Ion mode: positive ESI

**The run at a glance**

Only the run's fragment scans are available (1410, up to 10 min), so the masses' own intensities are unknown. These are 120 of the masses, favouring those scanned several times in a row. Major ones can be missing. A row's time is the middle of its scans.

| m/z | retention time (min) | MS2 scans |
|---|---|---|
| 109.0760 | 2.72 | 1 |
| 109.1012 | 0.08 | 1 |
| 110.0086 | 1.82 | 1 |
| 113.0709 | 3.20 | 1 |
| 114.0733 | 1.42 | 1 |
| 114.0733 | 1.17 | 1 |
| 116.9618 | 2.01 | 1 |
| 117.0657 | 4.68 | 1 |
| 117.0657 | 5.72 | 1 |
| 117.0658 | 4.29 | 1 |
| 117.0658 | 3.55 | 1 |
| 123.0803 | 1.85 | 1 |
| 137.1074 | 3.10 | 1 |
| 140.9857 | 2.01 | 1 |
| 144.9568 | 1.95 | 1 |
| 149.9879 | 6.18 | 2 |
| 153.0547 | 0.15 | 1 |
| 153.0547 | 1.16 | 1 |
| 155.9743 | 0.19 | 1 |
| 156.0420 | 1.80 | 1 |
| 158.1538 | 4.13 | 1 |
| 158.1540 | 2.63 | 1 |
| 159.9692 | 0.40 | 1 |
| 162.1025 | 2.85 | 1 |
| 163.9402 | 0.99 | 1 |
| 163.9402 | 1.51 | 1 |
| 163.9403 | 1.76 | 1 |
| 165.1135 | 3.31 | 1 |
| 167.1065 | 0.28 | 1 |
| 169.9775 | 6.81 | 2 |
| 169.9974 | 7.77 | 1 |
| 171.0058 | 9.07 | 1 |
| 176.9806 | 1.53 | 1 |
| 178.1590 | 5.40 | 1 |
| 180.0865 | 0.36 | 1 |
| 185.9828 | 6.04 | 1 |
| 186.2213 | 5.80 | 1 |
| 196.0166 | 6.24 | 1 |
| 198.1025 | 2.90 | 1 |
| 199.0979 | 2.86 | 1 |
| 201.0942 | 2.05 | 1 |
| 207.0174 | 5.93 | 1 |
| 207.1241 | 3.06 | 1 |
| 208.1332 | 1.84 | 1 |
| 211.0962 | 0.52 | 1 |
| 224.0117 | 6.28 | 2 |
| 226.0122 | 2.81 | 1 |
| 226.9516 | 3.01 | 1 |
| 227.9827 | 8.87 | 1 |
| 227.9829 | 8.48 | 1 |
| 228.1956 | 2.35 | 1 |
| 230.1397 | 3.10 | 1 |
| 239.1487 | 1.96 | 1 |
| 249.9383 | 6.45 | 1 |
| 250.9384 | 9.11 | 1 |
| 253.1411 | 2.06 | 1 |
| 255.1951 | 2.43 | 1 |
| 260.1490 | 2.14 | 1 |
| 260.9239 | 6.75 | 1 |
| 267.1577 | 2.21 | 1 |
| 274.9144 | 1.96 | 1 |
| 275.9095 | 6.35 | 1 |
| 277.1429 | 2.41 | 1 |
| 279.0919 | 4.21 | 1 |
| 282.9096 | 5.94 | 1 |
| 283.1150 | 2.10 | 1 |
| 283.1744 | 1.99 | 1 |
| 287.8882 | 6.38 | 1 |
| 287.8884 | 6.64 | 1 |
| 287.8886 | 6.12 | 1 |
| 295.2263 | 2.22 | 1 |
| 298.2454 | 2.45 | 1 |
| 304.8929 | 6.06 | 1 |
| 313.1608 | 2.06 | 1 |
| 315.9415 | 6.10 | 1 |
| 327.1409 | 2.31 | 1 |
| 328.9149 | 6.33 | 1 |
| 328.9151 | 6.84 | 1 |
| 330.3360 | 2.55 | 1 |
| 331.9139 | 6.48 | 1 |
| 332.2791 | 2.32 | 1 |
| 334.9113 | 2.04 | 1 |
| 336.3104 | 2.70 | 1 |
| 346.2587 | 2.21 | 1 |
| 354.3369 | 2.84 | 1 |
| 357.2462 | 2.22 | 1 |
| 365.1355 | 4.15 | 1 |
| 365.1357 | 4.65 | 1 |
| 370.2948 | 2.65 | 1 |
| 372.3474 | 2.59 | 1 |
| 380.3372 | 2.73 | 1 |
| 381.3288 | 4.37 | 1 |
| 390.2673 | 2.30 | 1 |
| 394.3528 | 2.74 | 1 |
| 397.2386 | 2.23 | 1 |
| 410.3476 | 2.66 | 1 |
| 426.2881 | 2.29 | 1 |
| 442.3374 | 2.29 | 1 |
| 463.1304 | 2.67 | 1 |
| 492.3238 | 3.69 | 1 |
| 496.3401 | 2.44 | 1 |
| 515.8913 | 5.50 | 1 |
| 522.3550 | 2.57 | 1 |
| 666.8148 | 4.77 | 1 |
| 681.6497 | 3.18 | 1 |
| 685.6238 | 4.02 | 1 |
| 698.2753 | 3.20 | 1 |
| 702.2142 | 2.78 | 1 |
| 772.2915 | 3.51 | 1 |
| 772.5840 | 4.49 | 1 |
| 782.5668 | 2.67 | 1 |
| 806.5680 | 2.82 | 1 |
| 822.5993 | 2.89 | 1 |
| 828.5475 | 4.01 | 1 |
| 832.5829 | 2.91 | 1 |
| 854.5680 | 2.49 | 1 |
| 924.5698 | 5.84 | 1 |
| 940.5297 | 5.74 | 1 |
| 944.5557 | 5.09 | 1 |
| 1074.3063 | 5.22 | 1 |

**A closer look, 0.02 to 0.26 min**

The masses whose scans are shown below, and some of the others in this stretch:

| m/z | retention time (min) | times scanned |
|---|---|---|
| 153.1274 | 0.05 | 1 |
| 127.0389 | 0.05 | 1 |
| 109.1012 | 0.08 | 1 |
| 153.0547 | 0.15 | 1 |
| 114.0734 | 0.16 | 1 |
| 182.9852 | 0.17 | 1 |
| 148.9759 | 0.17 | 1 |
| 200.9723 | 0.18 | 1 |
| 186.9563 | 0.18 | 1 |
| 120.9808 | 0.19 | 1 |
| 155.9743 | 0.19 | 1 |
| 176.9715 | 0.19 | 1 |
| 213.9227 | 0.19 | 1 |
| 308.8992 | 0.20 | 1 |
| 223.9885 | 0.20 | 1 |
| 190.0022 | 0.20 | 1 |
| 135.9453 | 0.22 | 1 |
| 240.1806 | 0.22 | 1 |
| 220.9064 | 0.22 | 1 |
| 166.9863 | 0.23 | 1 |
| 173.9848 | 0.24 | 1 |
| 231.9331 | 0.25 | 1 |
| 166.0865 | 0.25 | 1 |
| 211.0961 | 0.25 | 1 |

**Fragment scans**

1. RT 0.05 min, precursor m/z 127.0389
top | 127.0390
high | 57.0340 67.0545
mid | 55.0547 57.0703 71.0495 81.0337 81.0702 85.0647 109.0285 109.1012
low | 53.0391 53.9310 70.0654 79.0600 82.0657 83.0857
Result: Composition C6H7O3+; not identified further.
Annotated peaks: m/z 53.0391 C4H5+ (C2H2O3 lost); m/z 55.0547 C4H7+ (C2O3 lost); m/z 57.0340 C3H5O+ (C3H2O2 lost); m/z 71.0495 C4H7O+ (C2O2 lost); m/z 81.0337 C5H5O+ (CH2O2 lost); m/z 109.0285 C6H5O2+ (H2O lost); m/z 127.0390 precursor

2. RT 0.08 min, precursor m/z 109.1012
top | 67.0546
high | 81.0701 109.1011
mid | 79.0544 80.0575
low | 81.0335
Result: Composition C8H13+; not identified further.
Annotated peaks: m/z 67.0546 C5H7+ (C3H6 lost); m/z 79.0544 C6H7+ (C2H6 lost); m/z 81.0701 C6H9+ (C2H4 lost); m/z 109.1011 precursor

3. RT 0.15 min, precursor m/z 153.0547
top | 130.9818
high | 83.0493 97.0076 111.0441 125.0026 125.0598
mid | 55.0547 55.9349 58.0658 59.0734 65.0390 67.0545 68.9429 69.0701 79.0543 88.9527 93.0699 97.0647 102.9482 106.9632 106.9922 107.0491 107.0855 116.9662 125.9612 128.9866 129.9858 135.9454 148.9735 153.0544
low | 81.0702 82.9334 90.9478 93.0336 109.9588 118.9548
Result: Ion C8H9O3+, likely [M+H]+ of C8H8O3; structure open.

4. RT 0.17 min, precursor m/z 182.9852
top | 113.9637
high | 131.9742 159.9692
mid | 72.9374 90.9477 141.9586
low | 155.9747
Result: Likely inorganic or metal-containing ion.

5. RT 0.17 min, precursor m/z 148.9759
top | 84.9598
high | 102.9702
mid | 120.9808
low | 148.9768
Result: Likely inorganic or metal-containing ion.

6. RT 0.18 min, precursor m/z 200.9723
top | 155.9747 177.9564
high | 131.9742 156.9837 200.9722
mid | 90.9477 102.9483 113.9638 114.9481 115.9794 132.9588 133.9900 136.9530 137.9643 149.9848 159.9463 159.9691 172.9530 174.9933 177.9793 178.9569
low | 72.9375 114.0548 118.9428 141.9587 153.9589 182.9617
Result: Likely inorganic or metal-containing ion.

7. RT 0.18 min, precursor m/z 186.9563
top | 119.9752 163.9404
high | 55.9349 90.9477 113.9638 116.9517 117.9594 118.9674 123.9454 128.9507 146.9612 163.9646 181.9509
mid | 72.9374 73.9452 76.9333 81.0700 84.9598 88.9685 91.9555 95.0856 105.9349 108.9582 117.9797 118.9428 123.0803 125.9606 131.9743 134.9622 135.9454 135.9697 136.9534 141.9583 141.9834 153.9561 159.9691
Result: Likely inorganic or metal-containing ion.

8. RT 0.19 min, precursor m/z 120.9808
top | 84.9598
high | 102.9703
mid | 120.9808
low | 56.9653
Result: Likely inorganic or metal-containing ion.

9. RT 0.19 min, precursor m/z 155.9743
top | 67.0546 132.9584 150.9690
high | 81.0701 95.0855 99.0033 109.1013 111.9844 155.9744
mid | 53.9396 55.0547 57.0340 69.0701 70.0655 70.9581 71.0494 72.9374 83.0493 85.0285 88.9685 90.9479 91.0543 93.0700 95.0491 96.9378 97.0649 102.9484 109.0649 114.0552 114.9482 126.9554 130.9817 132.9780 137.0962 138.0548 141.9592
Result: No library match. Formula: undetermined. Precursor loses CO2 to 111.9844.

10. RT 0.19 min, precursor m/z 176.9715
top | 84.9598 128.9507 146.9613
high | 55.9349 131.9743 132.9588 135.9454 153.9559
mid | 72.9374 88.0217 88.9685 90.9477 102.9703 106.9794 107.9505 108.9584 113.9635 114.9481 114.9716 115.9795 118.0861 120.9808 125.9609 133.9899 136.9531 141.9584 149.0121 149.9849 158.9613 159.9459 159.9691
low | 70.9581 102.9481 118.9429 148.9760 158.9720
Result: Likely inorganic or metal-containing ion.

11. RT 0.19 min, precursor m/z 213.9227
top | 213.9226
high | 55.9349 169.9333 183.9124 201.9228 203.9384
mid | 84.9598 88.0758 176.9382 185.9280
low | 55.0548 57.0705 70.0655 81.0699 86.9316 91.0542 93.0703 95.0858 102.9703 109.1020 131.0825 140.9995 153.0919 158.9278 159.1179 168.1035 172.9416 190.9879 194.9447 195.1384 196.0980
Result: Likely inorganic or metal-containing ion.

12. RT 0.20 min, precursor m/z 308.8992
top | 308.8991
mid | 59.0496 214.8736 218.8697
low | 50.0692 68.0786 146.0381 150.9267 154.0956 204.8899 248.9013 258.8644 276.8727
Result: Likely inorganic or metal-containing ion.

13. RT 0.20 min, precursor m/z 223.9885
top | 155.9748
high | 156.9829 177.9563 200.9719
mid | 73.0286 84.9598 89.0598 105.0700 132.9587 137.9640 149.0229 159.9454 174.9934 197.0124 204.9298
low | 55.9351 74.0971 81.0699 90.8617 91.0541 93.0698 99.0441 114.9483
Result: Likely inorganic or metal-containing ion.

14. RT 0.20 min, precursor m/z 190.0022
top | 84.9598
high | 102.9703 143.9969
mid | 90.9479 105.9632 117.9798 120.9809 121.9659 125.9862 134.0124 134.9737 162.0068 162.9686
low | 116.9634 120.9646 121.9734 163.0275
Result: Likely inorganic or metal-containing ion.

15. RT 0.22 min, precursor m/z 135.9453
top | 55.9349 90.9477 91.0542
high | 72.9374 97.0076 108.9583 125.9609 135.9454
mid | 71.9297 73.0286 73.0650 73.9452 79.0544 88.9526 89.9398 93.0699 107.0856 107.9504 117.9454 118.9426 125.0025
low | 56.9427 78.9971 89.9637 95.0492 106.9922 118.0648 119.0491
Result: Likely inorganic or metal-containing ion.

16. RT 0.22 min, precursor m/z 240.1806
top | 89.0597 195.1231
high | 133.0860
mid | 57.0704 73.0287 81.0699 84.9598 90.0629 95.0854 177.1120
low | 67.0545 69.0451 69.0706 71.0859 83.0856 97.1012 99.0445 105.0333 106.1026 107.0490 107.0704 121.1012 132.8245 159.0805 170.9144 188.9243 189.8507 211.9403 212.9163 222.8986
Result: Tentatively 3,6,9,12-Tetraoxatetradecan-1-ol, CCOCCOCCOCCOCCO (C10H22O5, [M+NH4]+). Class: Organooxygen compounds.
Ranked candidates for C10H22O5 [M+NH4]+: 3,6,9,12-Tetraoxatetradecan-1-ol, CCOCCOCCOCCOCCO, p=50%; not listed, p=50%
Annotated peaks: m/z 57.0704 C4H9+; m/z 71.0859 C5H11+; m/z 73.0287 C3H5O2+; m/z 81.0699 C6H9+; m/z 89.0597 C4H9O2+; m/z 95.0854 C7H11+; m/z 107.0490 C7H7O+; m/z 121.1012 C9H13+; m/z 177.1120 C8H17O4+; m/z 195.1231 C8H19O5+ (C2H7N lost)

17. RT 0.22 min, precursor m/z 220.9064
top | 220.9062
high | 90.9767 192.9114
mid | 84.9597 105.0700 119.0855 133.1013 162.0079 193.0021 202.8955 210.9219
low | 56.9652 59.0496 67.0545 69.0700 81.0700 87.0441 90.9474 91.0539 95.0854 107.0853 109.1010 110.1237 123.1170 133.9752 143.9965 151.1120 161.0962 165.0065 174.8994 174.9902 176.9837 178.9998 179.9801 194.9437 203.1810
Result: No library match. Formula: undetermined. Precursor loses H2O to 202.8955, CO to 192.9114.

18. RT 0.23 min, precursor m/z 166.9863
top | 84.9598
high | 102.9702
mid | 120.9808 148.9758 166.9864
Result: Likely inorganic or metal-containing ion.

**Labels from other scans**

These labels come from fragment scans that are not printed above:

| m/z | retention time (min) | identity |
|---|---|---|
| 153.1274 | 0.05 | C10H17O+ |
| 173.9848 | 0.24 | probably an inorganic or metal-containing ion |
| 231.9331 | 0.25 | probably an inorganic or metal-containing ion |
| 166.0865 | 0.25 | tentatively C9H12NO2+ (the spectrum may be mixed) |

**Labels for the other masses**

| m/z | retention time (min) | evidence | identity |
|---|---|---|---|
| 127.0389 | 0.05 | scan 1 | C6H7O3+ |
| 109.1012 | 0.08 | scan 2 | C8H13+ |
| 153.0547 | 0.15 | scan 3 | probably C8H8O3 [M+H]+ |
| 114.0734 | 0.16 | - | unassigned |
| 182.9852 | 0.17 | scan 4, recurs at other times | probably an inorganic or metal-containing ion (perhaps background, or a peak's tail) |
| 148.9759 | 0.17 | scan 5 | probably an inorganic or metal-containing ion |
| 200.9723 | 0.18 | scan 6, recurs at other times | probably an inorganic or metal-containing ion (perhaps background, or a peak's tail) |
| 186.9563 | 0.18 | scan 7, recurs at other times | probably an inorganic or metal-containing ion (perhaps background, or a peak's tail) |
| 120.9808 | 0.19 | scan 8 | probably an inorganic or metal-containing ion |
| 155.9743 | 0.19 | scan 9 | unassigned |
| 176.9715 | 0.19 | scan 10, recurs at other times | probably an inorganic or metal-containing ion (perhaps background, or a peak's tail) |
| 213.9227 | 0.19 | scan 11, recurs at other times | probably an inorganic or metal-containing ion (perhaps background, or a peak's tail) |
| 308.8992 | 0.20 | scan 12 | probably an inorganic or metal-containing ion |
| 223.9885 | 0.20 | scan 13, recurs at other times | probably an inorganic or metal-containing ion (perhaps background, or a peak's tail) |
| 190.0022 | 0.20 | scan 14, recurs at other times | probably an inorganic or metal-containing ion (perhaps background, or a peak's tail) |
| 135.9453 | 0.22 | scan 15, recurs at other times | probably an inorganic or metal-containing ion (perhaps background, or a peak's tail) |
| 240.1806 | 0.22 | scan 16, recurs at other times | tentatively 3,6,9,12-Tetraoxatetradecan-1-ol, C10H22O5 [M+NH4]+, usually a lab contaminant (perhaps background, or a peak's tail) |
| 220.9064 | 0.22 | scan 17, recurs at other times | unassigned (perhaps background, or a peak's tail) |
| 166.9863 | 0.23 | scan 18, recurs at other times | probably an inorganic or metal-containing ion (perhaps background, or a peak's tail) |
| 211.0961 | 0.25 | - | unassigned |